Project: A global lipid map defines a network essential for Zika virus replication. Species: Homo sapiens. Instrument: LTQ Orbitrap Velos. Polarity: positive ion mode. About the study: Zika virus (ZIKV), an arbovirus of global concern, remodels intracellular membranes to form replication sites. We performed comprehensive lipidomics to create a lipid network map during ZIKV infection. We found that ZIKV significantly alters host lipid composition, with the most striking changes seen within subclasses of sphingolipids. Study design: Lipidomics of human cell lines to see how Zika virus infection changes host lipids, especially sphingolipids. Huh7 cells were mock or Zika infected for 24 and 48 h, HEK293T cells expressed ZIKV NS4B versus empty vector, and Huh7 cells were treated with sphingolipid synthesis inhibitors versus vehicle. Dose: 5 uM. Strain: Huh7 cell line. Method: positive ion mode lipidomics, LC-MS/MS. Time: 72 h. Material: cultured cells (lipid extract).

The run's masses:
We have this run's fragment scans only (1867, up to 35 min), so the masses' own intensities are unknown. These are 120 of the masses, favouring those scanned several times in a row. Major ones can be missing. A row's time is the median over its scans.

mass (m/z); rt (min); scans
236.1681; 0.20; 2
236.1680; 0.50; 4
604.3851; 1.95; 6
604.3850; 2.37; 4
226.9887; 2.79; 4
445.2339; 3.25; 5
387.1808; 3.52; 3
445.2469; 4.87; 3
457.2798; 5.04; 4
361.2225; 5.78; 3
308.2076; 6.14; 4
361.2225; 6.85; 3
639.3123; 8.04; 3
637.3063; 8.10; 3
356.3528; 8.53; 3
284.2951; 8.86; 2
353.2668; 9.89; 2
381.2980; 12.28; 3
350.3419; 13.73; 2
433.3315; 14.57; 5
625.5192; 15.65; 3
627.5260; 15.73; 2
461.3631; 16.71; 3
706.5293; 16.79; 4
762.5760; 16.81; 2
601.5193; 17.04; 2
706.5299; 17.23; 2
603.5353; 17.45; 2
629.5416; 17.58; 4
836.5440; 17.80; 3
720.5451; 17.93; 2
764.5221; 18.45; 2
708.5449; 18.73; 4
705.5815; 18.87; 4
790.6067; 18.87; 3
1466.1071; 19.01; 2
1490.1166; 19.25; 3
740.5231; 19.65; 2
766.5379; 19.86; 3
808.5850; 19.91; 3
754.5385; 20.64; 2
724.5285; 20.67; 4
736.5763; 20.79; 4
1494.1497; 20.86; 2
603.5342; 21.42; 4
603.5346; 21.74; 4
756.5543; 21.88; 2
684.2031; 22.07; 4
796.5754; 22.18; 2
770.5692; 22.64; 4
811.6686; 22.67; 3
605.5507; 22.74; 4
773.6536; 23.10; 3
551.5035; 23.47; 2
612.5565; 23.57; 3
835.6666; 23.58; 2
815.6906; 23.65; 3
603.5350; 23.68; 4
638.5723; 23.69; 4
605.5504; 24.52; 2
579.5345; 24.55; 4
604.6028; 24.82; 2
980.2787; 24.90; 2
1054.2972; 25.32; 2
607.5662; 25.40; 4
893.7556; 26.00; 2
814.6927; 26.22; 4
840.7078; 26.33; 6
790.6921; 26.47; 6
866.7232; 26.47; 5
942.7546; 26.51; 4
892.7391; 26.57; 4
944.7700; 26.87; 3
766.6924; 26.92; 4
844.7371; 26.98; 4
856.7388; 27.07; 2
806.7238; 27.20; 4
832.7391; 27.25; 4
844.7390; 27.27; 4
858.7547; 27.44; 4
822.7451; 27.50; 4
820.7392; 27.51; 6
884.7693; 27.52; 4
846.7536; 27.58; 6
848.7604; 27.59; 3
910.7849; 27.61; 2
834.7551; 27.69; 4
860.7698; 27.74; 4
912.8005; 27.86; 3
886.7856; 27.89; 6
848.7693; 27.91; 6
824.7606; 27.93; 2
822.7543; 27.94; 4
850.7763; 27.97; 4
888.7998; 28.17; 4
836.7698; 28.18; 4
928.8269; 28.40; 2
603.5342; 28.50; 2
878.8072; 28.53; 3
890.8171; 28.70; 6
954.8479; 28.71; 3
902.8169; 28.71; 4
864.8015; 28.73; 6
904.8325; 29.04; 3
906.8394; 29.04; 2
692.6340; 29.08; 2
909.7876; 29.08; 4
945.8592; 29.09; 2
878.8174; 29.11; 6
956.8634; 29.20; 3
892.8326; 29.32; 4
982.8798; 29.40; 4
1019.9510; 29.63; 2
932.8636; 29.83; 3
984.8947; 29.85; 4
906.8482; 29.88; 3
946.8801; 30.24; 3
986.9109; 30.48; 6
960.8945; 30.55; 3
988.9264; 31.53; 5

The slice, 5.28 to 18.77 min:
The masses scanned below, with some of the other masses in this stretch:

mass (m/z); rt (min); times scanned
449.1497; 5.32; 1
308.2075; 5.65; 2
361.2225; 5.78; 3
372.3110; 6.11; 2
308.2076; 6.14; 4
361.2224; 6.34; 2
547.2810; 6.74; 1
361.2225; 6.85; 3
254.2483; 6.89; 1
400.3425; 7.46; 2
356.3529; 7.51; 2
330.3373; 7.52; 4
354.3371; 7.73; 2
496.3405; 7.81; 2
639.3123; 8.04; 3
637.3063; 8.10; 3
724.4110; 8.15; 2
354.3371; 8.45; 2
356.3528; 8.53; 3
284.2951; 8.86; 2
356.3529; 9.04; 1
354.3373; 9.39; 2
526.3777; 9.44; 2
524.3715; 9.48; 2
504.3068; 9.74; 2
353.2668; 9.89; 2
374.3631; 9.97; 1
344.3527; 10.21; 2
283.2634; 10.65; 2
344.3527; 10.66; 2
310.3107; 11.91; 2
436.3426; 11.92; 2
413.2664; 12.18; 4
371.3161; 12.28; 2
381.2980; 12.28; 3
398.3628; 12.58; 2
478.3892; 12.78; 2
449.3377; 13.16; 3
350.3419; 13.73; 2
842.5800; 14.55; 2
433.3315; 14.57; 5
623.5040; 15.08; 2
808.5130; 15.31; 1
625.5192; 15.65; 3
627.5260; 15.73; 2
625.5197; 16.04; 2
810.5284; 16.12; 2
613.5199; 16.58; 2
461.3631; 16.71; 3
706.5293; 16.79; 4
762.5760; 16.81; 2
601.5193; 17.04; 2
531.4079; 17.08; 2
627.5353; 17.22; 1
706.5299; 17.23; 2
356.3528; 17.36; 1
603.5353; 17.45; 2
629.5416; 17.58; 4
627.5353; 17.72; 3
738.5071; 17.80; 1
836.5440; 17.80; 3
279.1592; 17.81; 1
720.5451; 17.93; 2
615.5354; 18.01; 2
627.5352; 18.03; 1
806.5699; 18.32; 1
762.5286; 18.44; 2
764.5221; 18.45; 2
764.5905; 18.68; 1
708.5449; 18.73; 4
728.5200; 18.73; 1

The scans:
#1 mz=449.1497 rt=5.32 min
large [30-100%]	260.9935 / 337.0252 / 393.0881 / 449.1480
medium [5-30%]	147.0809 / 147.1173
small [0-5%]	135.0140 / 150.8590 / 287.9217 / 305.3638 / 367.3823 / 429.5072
Losses from the precursor: C4H8 to 393.0881. Fragments with one fitting formula: 147.1173 C11H15+. Ranked ion formulas (unconfirmed): C20H25N4O6S+, score 0.20.

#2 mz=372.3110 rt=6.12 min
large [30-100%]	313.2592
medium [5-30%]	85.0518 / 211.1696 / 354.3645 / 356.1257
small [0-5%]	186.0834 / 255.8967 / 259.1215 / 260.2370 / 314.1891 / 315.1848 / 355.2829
The ion is C21H42NO4+. A better scan would help confirm this.

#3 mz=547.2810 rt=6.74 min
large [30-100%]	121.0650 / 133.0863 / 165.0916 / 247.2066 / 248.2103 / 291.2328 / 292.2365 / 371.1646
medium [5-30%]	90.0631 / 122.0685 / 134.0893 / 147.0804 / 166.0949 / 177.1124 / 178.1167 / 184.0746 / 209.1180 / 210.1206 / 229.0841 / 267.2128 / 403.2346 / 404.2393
Fragments with one fitting formula: 165.0916 C10H13O2+, 133.0863 C6H13O3+, 121.0650 C8H9O+. Ranked ion formulas (unconfirmed): C32H39N2O6+, score 0.19.

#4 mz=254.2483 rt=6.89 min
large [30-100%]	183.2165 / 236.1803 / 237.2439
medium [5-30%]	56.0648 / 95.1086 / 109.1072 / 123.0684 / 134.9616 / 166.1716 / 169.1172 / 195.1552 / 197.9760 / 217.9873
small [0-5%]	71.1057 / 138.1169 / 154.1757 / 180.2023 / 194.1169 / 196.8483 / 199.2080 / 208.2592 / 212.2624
The ion is C16H32NO+. A better scan would help confirm this. Some main peaks are unassigned, so the spectrum may be mixed.

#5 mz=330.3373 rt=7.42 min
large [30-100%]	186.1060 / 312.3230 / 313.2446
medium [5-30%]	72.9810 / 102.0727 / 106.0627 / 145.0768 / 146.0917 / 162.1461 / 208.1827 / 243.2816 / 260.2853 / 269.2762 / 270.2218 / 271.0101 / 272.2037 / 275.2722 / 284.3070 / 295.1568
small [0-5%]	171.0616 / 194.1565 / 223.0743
Tentative composition C20H44NO2+.

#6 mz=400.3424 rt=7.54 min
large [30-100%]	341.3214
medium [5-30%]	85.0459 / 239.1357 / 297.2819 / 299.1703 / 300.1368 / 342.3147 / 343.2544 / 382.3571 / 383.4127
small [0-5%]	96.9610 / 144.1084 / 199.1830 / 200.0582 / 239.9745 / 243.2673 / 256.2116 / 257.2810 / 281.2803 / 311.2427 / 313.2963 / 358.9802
Tentative composition C23H46NO4+. Some main peaks are unassigned, so the spectrum may be mixed.

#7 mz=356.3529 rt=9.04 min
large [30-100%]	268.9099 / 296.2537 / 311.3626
The ion is C22H46NO2+.

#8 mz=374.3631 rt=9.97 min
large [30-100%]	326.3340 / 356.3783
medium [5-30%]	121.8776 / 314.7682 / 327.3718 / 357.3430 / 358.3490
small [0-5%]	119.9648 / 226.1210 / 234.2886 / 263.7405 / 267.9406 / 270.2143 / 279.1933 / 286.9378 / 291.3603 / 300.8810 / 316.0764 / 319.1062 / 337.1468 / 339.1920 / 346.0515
Tentative composition C22H48NO3+. Some main peaks are unassigned, so the spectrum may be mixed.

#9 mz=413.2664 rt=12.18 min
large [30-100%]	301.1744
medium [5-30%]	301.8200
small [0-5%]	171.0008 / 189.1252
Tentative composition C24H38NaO4+. Some main peaks are unassigned, so the spectrum may be mixed.

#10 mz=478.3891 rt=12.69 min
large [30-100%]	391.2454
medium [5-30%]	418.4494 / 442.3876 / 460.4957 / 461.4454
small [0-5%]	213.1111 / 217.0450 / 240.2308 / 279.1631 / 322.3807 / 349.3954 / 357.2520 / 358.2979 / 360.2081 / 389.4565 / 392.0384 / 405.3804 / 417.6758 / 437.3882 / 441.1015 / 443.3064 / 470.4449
Tentative composition C29H52NO4+. A better scan would help confirm this. Some main peaks are unassigned, so the spectrum may be mixed.

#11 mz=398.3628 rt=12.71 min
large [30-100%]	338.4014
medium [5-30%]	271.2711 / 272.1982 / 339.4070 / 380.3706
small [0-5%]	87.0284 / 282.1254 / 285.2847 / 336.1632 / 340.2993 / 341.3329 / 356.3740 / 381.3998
The ion is C24H48NO3+. A better scan would help confirm this. Some main peaks are unassigned, so the spectrum may be mixed.

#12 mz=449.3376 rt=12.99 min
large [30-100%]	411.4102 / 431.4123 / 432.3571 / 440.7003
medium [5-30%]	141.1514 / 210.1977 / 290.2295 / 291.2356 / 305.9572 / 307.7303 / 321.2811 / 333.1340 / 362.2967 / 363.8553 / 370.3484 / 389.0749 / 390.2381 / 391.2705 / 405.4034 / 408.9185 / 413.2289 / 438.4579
Tentative composition C26H45N2O4+. A better scan would help confirm this. Some main peaks are unassigned, so the spectrum may be mixed.

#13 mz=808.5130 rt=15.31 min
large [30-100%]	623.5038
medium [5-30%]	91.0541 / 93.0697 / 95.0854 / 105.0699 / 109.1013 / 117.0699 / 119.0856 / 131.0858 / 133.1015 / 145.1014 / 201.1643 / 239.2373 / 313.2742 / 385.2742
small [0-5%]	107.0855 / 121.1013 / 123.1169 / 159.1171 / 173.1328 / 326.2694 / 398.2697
Fragments are those of a phosphatidylserine. Mass fits PS 38:6, C44H74NO10P, as [M+H]+.

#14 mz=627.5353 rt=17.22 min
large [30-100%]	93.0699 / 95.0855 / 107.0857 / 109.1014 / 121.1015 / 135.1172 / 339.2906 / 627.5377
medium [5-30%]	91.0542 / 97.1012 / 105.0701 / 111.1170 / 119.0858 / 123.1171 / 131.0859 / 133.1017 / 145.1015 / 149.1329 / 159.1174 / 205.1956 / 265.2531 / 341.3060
C41H71O4+; most likely C41H72O5 as [M+H-H2O]+. No structure assigned. Likely class: Glycerolipids.

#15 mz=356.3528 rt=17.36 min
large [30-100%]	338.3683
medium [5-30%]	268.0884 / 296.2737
The ion is C22H46NO2+.

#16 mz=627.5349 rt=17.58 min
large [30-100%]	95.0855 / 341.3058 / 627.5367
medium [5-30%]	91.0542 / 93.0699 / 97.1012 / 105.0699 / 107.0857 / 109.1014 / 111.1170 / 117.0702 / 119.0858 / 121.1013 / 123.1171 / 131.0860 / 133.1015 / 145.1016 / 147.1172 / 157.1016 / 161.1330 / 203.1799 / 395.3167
Tentative composition C41H71O4+.

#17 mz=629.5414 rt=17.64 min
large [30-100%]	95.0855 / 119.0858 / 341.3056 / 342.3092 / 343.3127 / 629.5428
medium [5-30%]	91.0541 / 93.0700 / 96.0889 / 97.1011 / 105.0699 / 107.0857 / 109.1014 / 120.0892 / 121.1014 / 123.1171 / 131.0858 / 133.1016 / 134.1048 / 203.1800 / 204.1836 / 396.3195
Tentative composition C41H71O4+. Likely class: Glycerolipids. What was isolated is the M+2 isotope of that ion.

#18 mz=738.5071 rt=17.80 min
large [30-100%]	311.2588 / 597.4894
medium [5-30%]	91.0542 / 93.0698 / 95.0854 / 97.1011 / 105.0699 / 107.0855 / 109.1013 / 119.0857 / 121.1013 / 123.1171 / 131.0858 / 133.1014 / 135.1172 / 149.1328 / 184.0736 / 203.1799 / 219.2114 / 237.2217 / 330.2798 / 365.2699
The ion is C41H73NO8P+. Likely class: Glycerophospholipids.

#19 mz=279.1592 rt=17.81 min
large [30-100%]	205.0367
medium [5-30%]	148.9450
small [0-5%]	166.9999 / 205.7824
Tentative composition C16H23O4+. Some main peaks are unassigned, so the spectrum may be mixed.

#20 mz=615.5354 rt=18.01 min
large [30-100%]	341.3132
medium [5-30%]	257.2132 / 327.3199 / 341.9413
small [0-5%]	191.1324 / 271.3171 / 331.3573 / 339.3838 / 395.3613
Tentative composition C40H71O4+. A better scan would help confirm this. Some main peaks are unassigned, so the spectrum may be mixed.

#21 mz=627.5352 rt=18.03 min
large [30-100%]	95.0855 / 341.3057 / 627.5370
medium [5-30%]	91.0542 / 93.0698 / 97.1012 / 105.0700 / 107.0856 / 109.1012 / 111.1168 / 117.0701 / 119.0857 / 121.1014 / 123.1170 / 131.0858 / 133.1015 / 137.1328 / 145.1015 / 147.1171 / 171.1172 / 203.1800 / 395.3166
Tentative composition C41H71O4+.

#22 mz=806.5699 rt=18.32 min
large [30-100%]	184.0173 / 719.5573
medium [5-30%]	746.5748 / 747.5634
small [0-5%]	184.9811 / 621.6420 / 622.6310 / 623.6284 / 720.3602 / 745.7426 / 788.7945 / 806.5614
Tentative composition C46H81NO8P+. A better scan would help confirm this.

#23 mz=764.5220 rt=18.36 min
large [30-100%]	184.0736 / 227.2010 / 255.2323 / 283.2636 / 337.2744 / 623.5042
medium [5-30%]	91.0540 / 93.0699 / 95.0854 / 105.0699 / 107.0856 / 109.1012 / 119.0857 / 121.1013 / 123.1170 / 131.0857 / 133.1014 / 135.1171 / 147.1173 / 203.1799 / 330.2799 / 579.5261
The ion is C43H75NO8P+. Likely class: Glycerophospholipids.

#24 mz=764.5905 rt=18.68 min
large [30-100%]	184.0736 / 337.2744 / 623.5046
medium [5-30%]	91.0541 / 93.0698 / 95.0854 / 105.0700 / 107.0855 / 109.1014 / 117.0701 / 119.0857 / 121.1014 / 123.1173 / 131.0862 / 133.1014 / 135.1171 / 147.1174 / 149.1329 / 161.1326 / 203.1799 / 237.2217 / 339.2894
Fragments with one fitting formula: 133.1014 C10H13+, 121.1014 C9H13+, 109.1014 C8H13+, 95.0854 C7H11+, 93.0698 C7H9+.

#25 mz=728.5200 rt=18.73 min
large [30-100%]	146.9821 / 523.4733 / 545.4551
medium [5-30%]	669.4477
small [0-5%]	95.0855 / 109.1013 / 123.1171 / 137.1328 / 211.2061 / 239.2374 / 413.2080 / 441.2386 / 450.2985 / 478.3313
C38H76NNaO8P+; most likely C38H76NO8P as [M+Na]+. No structure assigned. Likely class: Glycerophospholipids.

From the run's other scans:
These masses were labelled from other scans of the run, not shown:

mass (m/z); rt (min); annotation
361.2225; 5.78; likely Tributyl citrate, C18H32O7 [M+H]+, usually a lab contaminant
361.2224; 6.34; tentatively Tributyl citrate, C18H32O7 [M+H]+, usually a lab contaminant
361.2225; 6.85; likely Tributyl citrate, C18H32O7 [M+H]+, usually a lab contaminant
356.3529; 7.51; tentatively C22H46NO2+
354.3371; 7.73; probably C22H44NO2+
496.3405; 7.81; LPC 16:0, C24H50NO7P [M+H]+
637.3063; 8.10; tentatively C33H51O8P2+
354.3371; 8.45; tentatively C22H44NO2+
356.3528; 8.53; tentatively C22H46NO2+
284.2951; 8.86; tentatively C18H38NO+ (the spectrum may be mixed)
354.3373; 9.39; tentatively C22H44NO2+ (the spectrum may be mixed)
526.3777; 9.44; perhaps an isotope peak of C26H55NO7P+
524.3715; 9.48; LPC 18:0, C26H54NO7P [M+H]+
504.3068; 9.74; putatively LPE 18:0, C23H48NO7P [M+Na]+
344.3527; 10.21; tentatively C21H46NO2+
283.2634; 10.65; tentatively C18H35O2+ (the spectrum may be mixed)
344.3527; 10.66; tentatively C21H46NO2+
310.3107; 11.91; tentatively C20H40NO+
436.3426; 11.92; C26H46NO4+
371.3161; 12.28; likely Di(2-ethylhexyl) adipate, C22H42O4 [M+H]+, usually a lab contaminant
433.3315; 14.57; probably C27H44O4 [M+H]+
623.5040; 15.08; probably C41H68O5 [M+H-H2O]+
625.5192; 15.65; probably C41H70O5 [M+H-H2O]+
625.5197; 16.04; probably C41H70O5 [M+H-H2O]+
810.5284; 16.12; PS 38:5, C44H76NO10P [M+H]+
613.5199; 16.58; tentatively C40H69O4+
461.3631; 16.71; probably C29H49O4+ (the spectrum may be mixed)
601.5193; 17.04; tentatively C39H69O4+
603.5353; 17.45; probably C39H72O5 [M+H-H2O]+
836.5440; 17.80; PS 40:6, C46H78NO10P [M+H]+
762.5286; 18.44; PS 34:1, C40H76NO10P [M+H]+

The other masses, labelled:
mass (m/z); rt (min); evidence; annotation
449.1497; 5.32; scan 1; unassigned
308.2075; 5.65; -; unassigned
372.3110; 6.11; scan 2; probably C21H42NO4+
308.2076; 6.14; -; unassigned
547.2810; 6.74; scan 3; unassigned
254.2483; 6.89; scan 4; probably C16H32NO+ (the spectrum may be mixed)
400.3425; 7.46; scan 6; tentatively C23H46NO4+ (the spectrum may be mixed)
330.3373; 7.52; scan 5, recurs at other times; tentatively C20H44NO2+ (perhaps background, or a peak's tail)
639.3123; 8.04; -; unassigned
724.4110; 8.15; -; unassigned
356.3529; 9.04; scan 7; probably C22H46NO2+
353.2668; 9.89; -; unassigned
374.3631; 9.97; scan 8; tentatively C22H48NO3+ (the spectrum may be mixed)
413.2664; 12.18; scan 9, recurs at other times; tentatively C24H38NaO4+ (the spectrum may be mixed) (perhaps background, or a peak's tail)
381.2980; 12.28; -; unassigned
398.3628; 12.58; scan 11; probably C24H48NO3+ (the spectrum may be mixed)
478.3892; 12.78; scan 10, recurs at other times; tentatively C29H52NO4+ (the spectrum may be mixed) (perhaps background, or a peak's tail)
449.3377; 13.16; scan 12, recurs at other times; tentatively C26H45N2O4+ (the spectrum may be mixed) (perhaps background, or a peak's tail)
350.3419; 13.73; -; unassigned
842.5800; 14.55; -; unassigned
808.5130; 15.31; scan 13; PS 38:6, C44H74NO10P [M+H]+
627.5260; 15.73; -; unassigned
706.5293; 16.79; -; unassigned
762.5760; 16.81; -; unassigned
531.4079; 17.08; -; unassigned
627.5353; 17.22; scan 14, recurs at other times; probably C41H72O5 [M+H-H2O]+ (perhaps background, or a peak's tail)
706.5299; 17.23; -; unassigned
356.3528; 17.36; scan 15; probably C22H46NO2+
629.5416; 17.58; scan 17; perhaps an isotope peak of C41H71O4+
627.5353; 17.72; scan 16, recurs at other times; tentatively C41H71O4+ (perhaps background, or a peak's tail)
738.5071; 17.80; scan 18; C41H73NO8P+
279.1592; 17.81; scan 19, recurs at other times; tentatively C16H23O4+ (the spectrum may be mixed) (perhaps background, or a peak's tail)
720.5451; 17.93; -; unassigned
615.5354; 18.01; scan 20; tentatively C40H71O4+ (the spectrum may be mixed)
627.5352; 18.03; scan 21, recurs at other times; tentatively C41H71O4+ (perhaps background, or a peak's tail)
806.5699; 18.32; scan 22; tentatively C46H81NO8P+
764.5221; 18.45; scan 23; C43H75NO8P+
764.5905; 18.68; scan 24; unassigned
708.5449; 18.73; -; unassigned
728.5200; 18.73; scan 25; probably C38H76NO8P [M+Na]+